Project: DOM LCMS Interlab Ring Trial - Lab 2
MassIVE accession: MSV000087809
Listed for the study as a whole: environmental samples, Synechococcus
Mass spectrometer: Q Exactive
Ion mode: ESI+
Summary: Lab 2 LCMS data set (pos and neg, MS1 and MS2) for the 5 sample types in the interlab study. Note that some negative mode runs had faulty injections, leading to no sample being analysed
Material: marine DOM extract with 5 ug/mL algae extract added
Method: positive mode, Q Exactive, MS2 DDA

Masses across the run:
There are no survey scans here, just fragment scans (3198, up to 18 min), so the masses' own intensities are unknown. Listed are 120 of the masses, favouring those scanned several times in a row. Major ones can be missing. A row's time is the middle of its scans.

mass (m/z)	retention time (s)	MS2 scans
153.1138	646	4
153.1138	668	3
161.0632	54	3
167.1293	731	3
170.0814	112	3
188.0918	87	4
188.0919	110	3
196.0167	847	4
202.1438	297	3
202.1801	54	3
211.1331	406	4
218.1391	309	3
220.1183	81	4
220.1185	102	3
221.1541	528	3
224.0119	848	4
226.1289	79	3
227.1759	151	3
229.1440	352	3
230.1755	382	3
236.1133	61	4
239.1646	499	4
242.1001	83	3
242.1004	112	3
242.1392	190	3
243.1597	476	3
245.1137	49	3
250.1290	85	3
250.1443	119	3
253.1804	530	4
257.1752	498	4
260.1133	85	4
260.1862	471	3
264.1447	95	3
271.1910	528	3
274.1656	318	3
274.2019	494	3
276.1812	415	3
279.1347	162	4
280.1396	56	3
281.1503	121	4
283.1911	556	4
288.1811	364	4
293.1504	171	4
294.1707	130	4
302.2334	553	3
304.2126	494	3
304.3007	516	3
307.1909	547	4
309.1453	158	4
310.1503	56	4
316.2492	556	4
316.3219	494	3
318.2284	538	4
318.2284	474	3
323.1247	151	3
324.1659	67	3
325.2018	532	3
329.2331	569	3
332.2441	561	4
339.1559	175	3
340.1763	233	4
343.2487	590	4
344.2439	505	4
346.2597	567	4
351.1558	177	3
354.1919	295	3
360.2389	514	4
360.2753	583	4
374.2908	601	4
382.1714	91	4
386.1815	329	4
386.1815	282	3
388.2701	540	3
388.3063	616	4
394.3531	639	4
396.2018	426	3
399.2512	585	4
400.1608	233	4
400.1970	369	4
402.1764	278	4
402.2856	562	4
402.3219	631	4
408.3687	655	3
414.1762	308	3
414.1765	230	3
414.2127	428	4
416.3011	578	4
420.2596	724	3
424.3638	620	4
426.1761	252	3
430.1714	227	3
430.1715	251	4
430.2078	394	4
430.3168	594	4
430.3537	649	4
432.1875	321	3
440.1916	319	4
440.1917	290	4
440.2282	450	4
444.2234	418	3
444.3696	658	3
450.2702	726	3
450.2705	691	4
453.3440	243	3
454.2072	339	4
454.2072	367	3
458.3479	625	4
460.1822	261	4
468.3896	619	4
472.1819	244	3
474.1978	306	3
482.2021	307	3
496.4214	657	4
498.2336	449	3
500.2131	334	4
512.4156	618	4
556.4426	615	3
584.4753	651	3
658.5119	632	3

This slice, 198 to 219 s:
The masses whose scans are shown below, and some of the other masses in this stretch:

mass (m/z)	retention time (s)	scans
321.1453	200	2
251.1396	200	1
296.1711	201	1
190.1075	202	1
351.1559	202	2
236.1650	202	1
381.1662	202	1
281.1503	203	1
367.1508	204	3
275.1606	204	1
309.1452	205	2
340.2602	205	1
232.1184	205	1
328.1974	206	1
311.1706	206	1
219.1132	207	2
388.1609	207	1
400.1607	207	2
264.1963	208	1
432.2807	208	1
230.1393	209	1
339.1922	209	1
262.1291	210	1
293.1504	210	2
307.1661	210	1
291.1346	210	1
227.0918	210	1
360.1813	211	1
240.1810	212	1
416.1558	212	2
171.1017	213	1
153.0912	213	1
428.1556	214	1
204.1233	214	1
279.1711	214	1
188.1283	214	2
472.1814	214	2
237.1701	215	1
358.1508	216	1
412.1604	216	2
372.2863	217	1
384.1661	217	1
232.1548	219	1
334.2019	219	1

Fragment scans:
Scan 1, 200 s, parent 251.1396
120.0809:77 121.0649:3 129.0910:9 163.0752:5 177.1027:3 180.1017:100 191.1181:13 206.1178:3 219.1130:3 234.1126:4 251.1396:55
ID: [M+H]+ of C13H18N2O3; a weak lead is COC(=O)C(Cc1ccccc1)NC(=O)C(C)N or something close to it. Estimated probability 0.63.
Fragment ions: 120.0809 C8H10N+ (C5H9NO3 lost); 129.0910 C7H13O2+ (C6H6N2O lost); 163.0752 C10H11O2+ (C3H8N2O lost); 180.1017 C10H14NO2+ (C3H5NO lost); 191.1181 C11H15N2O+ (C2H4O2 lost); 251.1396 precursor

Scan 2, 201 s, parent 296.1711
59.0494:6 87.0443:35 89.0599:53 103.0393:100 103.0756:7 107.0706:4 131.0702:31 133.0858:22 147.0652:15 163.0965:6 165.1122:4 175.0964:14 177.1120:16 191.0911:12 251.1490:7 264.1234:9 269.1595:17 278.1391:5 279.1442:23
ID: [M+NH4]+ of C12H22O7; best candidate, uncertain: 1,4,7,10,13,16-hexaoxacyclooctadecan-2-one, O=C1COCCOCCOCCOCCOCCO1. Estimated probability 0.65.
Possible structures for C12H22O7 [M+NH4]+ (probability): 1,4,7,10,13,16-hexaoxacyclooctadecan-2-one, O=C1COCCOCCOCCOCCOCCO1, p=65%; something else, p=35%
Fragment ions: 59.0494 C3H7O+; 87.0443 C4H7O2+; 89.0599 C4H9O2+; 103.0393 C4H7O3+ (C8H19NO4 lost); 103.0756 C5H11O2+ (C7H15NO5 lost); 131.0702 C6H11O3+ (C6H15NO4 lost); 133.0858 C6H13O3+ (C6H13NO4 lost); 147.0652 C6H11O4+ (C6H15NO3 lost); 163.0965 C7H15O4+ (C5H11NO3 lost); 165.1122 C7H17O4+ (C5H9NO3 lost); 175.0964 C8H15O4+ (C4H11NO3 lost); 177.1120 C8H17O4+ (C4H9NO3 lost); 191.0911 C8H15O5+ (C4H11NO2 lost); 251.1490 C11H23O6+ (CH3NO lost); 269.1595 C11H25O7+ (HCN lost); 279.1442 C12H23O7+ (NH3 lost)

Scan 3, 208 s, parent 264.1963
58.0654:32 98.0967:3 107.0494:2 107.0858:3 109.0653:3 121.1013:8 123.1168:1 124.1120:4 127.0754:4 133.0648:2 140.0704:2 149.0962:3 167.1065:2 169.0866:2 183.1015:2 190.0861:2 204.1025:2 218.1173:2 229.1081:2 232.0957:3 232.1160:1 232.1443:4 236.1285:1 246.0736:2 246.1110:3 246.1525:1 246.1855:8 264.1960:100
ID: Ion formula C16H26NO2+; adduct and structure open. Estimated probability 1.00.
Fragment ions: 58.0654 C3H8N+; 98.0967 C6H12N+ (C10H14O2 lost); 107.0494 C7H7O+ (C9H19NO lost); 107.0858 C8H11+ (C8H15NO2 lost); 109.0653 C7H9O+ (C9H17NO lost); 121.1013 C9H13+ (C7H13NO2 lost); 123.1168 C9H15+ (C7H11NO2 lost); 124.1120 C8H14N+ (C8H12O2 lost); 127.0754 C7H11O2+ (C9H15N lost); 133.0648 C9H9O+ (C7H17NO lost); 140.0704 C7H10NO2+ (C9H16 lost); 149.0962 C10H13O+ (C6H13NO lost); 167.1065 C10H15O2+ (C6H11N lost); 246.1855 C16H24NO+ (H2O lost); 264.1960 precursor

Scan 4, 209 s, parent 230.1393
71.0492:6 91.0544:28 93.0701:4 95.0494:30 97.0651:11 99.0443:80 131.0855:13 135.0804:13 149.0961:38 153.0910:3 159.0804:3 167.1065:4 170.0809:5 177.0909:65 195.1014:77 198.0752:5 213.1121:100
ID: C11H20NO4+; most likely C11H16O4 as [M+NH4]+. No structure assigned. Estimated probability 0.95.
Possible structures for C11H16O4 [M+NH4]+ (probability): 1-(2-methyl-5-oxooxolan-2-yl)hexane-2,5-dione, CC(=O)CCC(=O)CC1(C)CCC(=O)O1, p=27%; something else, p=73%
Fragment ions: 71.0492 C4H7O+ (C7H13NO3 lost); 91.0544 C7H7+; 95.0494 C6H7O+ (C5H13NO3 lost); 97.0651 C6H9O+ (C5H11NO3 lost); 99.0443 C5H7O2+ (C6H13NO2 lost); 131.0855 C10H11+; 135.0804 C9H11O+; 149.0961 C10H13O+; 170.0809 C8H12NO3+ (C3H8O lost); 177.0909 C11H13O2+ (2 H2O + NH3 lost); 195.1014 C11H15O3+ (H2O + NH3 lost); 213.1121 C11H17O4+ (NH3 lost)

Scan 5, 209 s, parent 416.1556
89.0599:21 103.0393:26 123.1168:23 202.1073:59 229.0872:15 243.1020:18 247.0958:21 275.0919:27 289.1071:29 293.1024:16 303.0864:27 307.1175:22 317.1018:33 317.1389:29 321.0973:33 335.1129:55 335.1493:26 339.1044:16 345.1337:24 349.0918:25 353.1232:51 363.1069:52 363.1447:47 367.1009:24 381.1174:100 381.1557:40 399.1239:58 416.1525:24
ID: Ion formula C18H26NO10+; adduct and structure open. Estimated probability 1.00.
Fragment ions: 89.0599 C4H9O2+; 103.0393 C4H7O3+; 123.1168 C9H15+; 202.1073 C9H16NO4+; 243.1020 C15H15O3+; 247.0958 C14H15O4+ (C4H11NO6 lost); 275.0919 C15H15O5+; 289.1071 C16H17O5+; 293.1024 C15H17O6+ (C3H9NO4 lost); 303.0864 C16H15O6+; 307.1175 C16H19O6+ (C2H7NO4 lost); 317.1018 C17H17O6+; 321.0973 C16H17O7+; 335.1129 C17H19O7+; 349.0918 C17H17O8+; 353.1232 C17H21O8+ (CH5NO2 lost); 363.1069 C18H19O8+ (2 H2O + NH3 lost); 381.1174 C18H21O9+ (H2O + NH3 lost); 416.1525 precursor

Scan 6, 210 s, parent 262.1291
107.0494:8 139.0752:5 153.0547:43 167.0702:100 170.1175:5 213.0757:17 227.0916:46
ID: C11H20NO6+; most likely C11H16O6 as [M+NH4]+. No structure assigned. Estimated probability 0.99.
Fragment ions: 107.0494 C7H7O+; 139.0752 C8H11O2+ (C3H9NO4 lost); 153.0547 C8H9O3+; 167.0702 C9H11O3+; 170.1175 C9H16NO2+ (C2H4O4 lost); 213.0757 C10H13O5+; 227.0916 C11H15O5+ (H2O + NH3 lost)

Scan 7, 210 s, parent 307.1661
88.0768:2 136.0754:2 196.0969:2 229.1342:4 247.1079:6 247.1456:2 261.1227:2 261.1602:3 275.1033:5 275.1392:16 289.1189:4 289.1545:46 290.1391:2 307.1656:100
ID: Ion formula C16H23N2O4+; adduct and structure open. Estimated probability 0.91.
Fragment ions: 136.0754 C8H10NO+ (C8H13NO3 lost); 229.1342 C14H17N2O+ (C2H6O3 lost); 247.1079 C13H15N2O3+ (C3H8O lost); 247.1456 C14H19N2O2+ (C2H4O2 lost); 261.1602 C15H21N2O2+ (CH2O2 lost); 275.1392 C15H19N2O3+ (CH4O lost); 289.1545 C16H21N2O3+ (H2O lost); 307.1656 precursor

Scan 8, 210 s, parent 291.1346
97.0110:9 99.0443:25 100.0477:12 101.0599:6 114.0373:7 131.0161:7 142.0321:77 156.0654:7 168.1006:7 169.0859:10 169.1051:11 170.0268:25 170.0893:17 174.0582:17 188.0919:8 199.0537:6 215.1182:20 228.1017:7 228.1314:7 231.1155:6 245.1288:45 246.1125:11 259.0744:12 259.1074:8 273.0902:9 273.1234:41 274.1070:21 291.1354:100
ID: Tentative composition C15H19N2O4+.

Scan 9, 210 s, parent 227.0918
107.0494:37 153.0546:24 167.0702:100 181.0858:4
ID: Comes out with scan 6, and the two masses fit one molecule, C11H16O6, as [M+NH4]+ there and [M+H-H2O]+ here. The ion is then C11H15O5+.
Fragment ions: 107.0494 C7H7O+ (C4H8O4 lost); 153.0546 C8H9O3+ (C3H6O2 lost); 167.0702 C9H11O3+ (C2H4O2 lost)

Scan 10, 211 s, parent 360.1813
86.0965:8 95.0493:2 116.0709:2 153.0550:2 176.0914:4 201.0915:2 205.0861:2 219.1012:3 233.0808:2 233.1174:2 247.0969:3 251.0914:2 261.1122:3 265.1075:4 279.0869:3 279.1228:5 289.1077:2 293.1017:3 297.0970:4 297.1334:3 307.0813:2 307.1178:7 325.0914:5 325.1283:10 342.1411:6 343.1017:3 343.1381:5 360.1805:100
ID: Fragments with one fitting formula: 153.0550 C8H9O3+, 116.0709 C5H10NO2+, 95.0493 C6H7O+, 86.0965 C5H12N+. Often a marker: 86.0965 (leucine or isoleucine immonium); isomers are possible.

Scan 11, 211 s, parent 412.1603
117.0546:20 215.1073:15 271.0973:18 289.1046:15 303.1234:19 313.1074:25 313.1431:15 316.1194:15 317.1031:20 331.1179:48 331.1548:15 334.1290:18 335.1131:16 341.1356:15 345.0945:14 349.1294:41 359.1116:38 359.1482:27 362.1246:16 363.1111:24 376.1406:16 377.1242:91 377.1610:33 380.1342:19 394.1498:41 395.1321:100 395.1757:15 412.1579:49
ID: Ion formula C19H26NO9+; adduct and structure open. Estimated probability 0.99.
Fragment ions: 117.0546 C5H9O3+; 215.1073 C14H15O2+ (C5H11NO7 lost); 271.0973 C16H15O4+; 303.1234 C17H19O5+ (C2H7NO4 lost); 313.1074 C18H17O5+; 316.1194 C17H18NO5+; 317.1031 C17H17O6+; 331.1179 C18H19O6+; 334.1290 C17H20NO6+ (C2H6O3 lost); 335.1131 C17H19O7+ (C2H7NO2 lost); 349.1294 C18H21O7+ (CH5NO2 lost); 359.1116 C19H19O7+ (2 H2O + NH3 lost); 362.1246 C18H20NO7+; 376.1406 C19H22NO7+ (2 H2O lost); 377.1242 C19H21O8+ (H2O + NH3 lost); 380.1342 C18H22NO8+ (CH4O lost); 394.1498 C19H24NO8+ (H2O lost); 412.1579 precursor

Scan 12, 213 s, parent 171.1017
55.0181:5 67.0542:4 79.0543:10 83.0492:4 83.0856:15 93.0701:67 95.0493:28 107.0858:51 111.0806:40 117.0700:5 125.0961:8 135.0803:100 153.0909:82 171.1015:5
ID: Ion formula C9H15O3+; adduct and structure open. Estimated probability 1.00.
Fragment ions: 55.0181 C3H3O+ (C6H12O2 lost); 67.0542 C5H7+ (C4H8O3 lost); 79.0543 C6H7+ (C3H8O3 lost); 83.0492 C5H7O+ (C4H8O2 lost); 83.0856 C6H11+ (C3H4O3 lost); 93.0701 C7H9+ (C2H6O3 lost); 95.0493 C6H7O+ (C3H8O2 lost); 107.0858 C8H11+ (CH2O2 + H2O lost); 111.0806 C7H11O+ (C2H4O2 lost); 117.0700 C9H9+ (3 H2O lost); 125.0961 C8H13O+ (CH2O2 lost); 135.0803 C9H11O+ (2 H2O lost); 153.0909 C9H13O2+ (H2O lost); 171.1015 precursor

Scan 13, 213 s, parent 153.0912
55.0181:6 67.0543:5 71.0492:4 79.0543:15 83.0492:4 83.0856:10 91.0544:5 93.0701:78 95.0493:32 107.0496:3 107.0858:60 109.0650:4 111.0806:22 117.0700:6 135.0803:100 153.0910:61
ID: Ion formula C9H13O2+; adduct and structure open. May be an in-source fragment. Estimated probability 1.00.
Fragment ions: 55.0181 C3H3O+ (C6H10O lost); 67.0543 C5H7+ (C4H6O2 lost); 71.0492 C4H7O+ (C5H6O lost); 79.0543 C6H7+ (C3H6O2 lost); 83.0492 C5H7O+ (C4H6O lost); 83.0856 C6H11+ (C3H2O2 lost); 91.0544 C7H7+ (C2H6O2 lost); 93.0701 C7H9+ (C2H4O2 lost); 95.0493 C6H7O+ (C3H6O lost); 107.0858 C8H11+ (CH2O2 lost); 111.0806 C7H11O+ (C2H2O lost); 117.0700 C9H9+ (2 H2O lost); 135.0803 C9H11O+ (H2O lost); 153.0910 precursor

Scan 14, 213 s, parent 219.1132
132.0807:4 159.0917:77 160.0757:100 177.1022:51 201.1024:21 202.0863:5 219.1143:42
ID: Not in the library, but it fragments like C5:0 Serotonin (CCCCC(=O)NCCc1c[nH]c2ccc(O)cc12) offset by -42.0470 = -C3H6. That gives C12H14N2O2 ([M+H]+). Treat the relationship as a lead only.
Fragment ions: 132.0807 C9H10N+ (C3H5NO2 lost); 159.0917 C10H11N2+ (C2H4O2 lost); 160.0757 C10H10NO+ (C2H5NO lost); 177.1022 C10H13N2O+ (C2H2O lost); 201.1024 C12H13N2O+ (H2O lost); 202.0863 C12H12NO2+ (NH3 lost); 219.1143 precursor

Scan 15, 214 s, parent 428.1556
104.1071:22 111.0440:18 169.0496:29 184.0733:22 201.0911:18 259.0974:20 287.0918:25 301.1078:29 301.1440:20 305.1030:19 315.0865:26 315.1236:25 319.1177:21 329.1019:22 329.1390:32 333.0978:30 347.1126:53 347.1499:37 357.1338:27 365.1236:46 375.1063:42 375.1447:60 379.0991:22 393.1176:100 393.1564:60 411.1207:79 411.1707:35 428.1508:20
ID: Ion formula C19H26NO10+; adduct and structure open. Estimated probability 0.99.
Fragment ions: 111.0440 C6H7O2+; 169.0496 C8H9O4+; 201.0911 C13H13O2+; 259.0974 C15H15O4+ (C4H11NO6 lost); 287.0918 C16H15O5+; 301.1078 C17H17O5+; 301.1440 C18H21O4+ (CH5NO6 lost); 305.1030 C16H17O6+ (C3H9NO4 lost); 315.0865 C17H15O6+; 315.1236 C18H19O5+; 319.1177 C17H19O6+ (C2H7NO4 lost); 329.1019 C18H17O6+; 333.0978 C17H17O7+; 347.1126 C18H19O7+; 365.1236 C18H21O8+ (CH5NO2 lost); 375.1063 C19H19O8+ (2 H2O + NH3 lost); 393.1176 C19H21O9+ (H2O + NH3 lost); 428.1508 precursor

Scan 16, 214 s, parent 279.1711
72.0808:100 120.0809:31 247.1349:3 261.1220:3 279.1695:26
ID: C15H23N2O3+; most likely C15H22N2O3 as [M+H]+. No structure assigned. Estimated probability 0.91. Class: Carboxylic acids and derivatives.
Fragment ions: 72.0808 C4H10N+; 120.0809 C8H10N+ (C7H13NO3 lost); 279.1695 precursor

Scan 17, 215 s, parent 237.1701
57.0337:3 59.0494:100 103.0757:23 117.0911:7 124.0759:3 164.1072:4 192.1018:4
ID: C11H25O5+; most likely C11H24O5 as [M+H]+. No structure assigned. Estimated probability 0.98. Class: Organooxygen compounds.
Fragment ions: 59.0494 C3H7O+ (C8H18O4 lost); 103.0757 C5H11O2+ (C6H14O3 lost); 117.0911 C6H13O2+ (C5H12O3 lost)

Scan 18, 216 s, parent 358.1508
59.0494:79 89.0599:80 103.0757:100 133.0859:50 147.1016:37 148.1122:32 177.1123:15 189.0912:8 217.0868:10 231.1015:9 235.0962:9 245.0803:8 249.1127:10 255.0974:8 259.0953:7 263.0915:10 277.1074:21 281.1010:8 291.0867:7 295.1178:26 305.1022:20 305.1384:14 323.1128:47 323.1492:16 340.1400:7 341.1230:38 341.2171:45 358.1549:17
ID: Ion formula C16H24NO8+; adduct and structure open. Estimated probability 1.00.
Fragment ions: 59.0494 C3H7O+; 89.0599 C4H9O2+; 103.0757 C5H11O2+; 133.0859 C6H13O3+; 147.1016 C7H15O3+; 177.1123 C8H17O4+ (C8H7NO4 lost); 189.0912 C12H13O2+ (C4H11NO6 lost); 217.0868 C13H13O3+; 231.1015 C14H15O3+; 235.0962 C13H15O4+ (C3H9NO4 lost); 245.0803 C14H13O4+; 249.1127 C14H17O4+ (C2H7NO4 lost); 263.0915 C14H15O5+; 277.1074 C15H17O5+; 291.0867 C15H15O6+; 295.1178 C15H19O6+ (CH5NO2 lost); 305.1022 C16H17O6+ (2 H2O + NH3 lost); 323.1128 C16H19O7+ (H2O + NH3 lost); 340.1400 C16H22NO7+ (H2O lost); 341.1230 C16H21O8+ (NH3 lost)

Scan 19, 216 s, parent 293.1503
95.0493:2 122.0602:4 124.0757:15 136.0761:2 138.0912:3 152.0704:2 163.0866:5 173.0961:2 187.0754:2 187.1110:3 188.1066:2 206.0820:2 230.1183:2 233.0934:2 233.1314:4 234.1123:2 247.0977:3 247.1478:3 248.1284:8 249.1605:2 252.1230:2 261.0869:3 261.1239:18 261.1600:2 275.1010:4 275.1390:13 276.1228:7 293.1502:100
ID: Ion formula C15H21N2O4+; adduct and structure open. Estimated probability 0.99.
Fragment ions: 95.0493 C6H7O+ (C9H14N2O3 lost); 122.0602 C7H8NO+ (C8H13NO3 lost); 124.0757 C7H10NO+ (C8H11NO3 lost); 136.0761 C8H10NO+ (C7H11NO3 lost); 138.0912 C8H12NO+ (C7H9NO3 lost); 152.0704 C8H10NO2+ (C7H11NO2 lost); 163.0866 C9H11N2O+ (C6H10O3 lost); 173.0961 C12H13O+ (C3H8N2O3 lost); 187.0754 C12H11O2+ (C3H10N2O2 lost); 187.1110 C13H15O+ (C2H6N2O3 lost); 188.1066 C12H14NO+ (C3H7NO3 lost); 206.0820 C11H12NO3+ (C4H9NO lost); 230.1183 C14H16NO2+ (CH5NO2 lost); 233.0934 C12H13N2O3+ (C3H8O lost); 234.1123 C13H16NO3+ (C2H5NO lost); 247.0977 C14H15O4+ (CH6N2 lost); 248.1284 C14H18NO3+ (CH3NO lost); 249.1605 C14H21N2O2+ (CO2 lost); 252.1230 C13H18NO4+ (C2H3N lost); 261.1239 C14H17N2O3+ (CH4O lost); 275.1390 C15H19N2O3+ (H2O lost); 276.1228 C15H18NO4+ (NH3 lost); 293.1502 precursor

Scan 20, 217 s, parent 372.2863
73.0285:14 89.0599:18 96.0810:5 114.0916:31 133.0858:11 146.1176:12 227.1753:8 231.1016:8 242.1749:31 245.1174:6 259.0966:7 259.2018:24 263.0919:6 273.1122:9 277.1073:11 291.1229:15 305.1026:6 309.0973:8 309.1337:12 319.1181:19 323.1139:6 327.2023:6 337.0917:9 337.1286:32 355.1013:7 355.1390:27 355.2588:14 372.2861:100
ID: C19H38N3O4+; most likely C19H37N3O4 as [M+H]+. No structure assigned.

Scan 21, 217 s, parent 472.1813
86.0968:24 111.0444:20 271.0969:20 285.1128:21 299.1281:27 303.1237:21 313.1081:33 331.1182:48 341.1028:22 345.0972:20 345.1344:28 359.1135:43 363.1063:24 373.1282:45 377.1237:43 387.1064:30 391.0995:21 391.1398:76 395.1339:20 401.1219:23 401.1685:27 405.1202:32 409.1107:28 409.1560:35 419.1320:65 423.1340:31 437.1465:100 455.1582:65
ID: Ion formula C21H30NO11+; adduct and structure open. Estimated probability 0.99.
Fragment ions: 111.0444 C6H7O2+; 299.1281 C18H19O4+; 303.1237 C17H19O5+ (C4H11NO6 lost); 313.1081 C18H17O5+; 331.1182 C18H19O6+; 341.1028 C19H17O6+; 345.0972 C18H17O7+; 345.1344 C19H21O6+; 359.1135 C19H19O7+; 363.1063 C18H19O8+; 373.1282 C20H21O7+; 377.1237 C19H21O8+; 387.1064 C20H19O8+; 391.1398 C20H23O8+; 395.1339 C19H23O9+ (C2H7NO2 lost); 401.1219 C21H21O8+; 401.1685 C18H27NO9+•; 405.1202 C20H21O9+; 437.1465 C21H25O10+ (H2O + NH3 lost)

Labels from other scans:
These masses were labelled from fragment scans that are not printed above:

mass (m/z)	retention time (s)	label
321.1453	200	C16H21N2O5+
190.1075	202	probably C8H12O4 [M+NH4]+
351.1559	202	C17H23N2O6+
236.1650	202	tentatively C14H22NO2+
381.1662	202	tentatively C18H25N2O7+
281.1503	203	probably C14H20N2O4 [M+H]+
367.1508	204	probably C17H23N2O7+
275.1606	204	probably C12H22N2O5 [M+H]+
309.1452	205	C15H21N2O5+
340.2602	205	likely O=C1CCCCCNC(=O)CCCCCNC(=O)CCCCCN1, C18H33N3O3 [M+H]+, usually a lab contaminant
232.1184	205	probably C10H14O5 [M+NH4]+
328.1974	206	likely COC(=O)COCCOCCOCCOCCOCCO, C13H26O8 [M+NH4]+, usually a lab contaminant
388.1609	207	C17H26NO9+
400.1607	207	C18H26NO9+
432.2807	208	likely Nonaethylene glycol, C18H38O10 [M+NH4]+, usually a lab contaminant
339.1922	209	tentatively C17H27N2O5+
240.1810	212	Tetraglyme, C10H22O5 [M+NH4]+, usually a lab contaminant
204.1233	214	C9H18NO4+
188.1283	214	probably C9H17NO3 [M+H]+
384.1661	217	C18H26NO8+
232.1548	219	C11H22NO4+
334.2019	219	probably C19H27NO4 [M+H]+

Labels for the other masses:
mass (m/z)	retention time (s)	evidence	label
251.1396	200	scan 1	tentatively COC(=O)C(Cc1ccccc1)NC(=O)C(C)N or an isomer, C13H18N2O3 [M+H]+
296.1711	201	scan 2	tentatively 1,4,7,10,13,16-hexaoxacyclooctadecan-2-one, C12H22O7 [M+NH4]+, usually a lab contaminant
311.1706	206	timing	probably [M+H]+ of the molecule that gives 328.1974 (likely COC(=O)COCCOCCOCCOCCOCCO), usually a lab contaminant
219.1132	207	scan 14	probably C12H14N2O2 [M+H]+
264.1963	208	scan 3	C16H26NO2+
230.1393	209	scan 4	probably C11H16O4 [M+NH4]+
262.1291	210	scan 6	probably C11H16O6 [M+NH4]+
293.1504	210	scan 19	C15H21N2O4+
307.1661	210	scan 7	C16H23N2O4+
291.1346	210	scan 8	tentatively C15H19N2O4+
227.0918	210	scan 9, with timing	probably [M+H-H2O]+ of the molecule that gives 262.1291 (C11H16O6)
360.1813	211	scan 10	unknown
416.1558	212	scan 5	C18H26NO10+
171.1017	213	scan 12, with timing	probably [M+H-NH3]+ of the molecule that gives 188.1283 (C9H17NO3)
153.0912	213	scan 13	C9H13O2+
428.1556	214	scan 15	C19H26NO10+
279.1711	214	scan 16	probably C15H22N2O3 [M+H]+
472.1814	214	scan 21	C21H30NO11+
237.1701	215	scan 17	probably C11H24O5 [M+H]+
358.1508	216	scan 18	C16H24NO8+
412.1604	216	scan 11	C19H26NO9+
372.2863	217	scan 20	probably C19H37N3O4 [M+H]+

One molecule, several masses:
- At 206 s, 2 masses probably come from one molecule, likely COC(=O)COCCOCCOCCOCCOCCO (C13H26O8), usually a lab contaminant: 328.1974 [M+NH4]+ and 311.1706 [M+H]+.
- At 210 s, 2 masses probably come from one molecule, C11H16O6: 262.1291 [M+NH4]+ and 227.0918 [M+H-H2O]+.
- At 214 s, 2 masses probably come from one molecule, C9H17NO3: 188.1283 [M+H]+ and 171.1017 [M+H-NH3]+.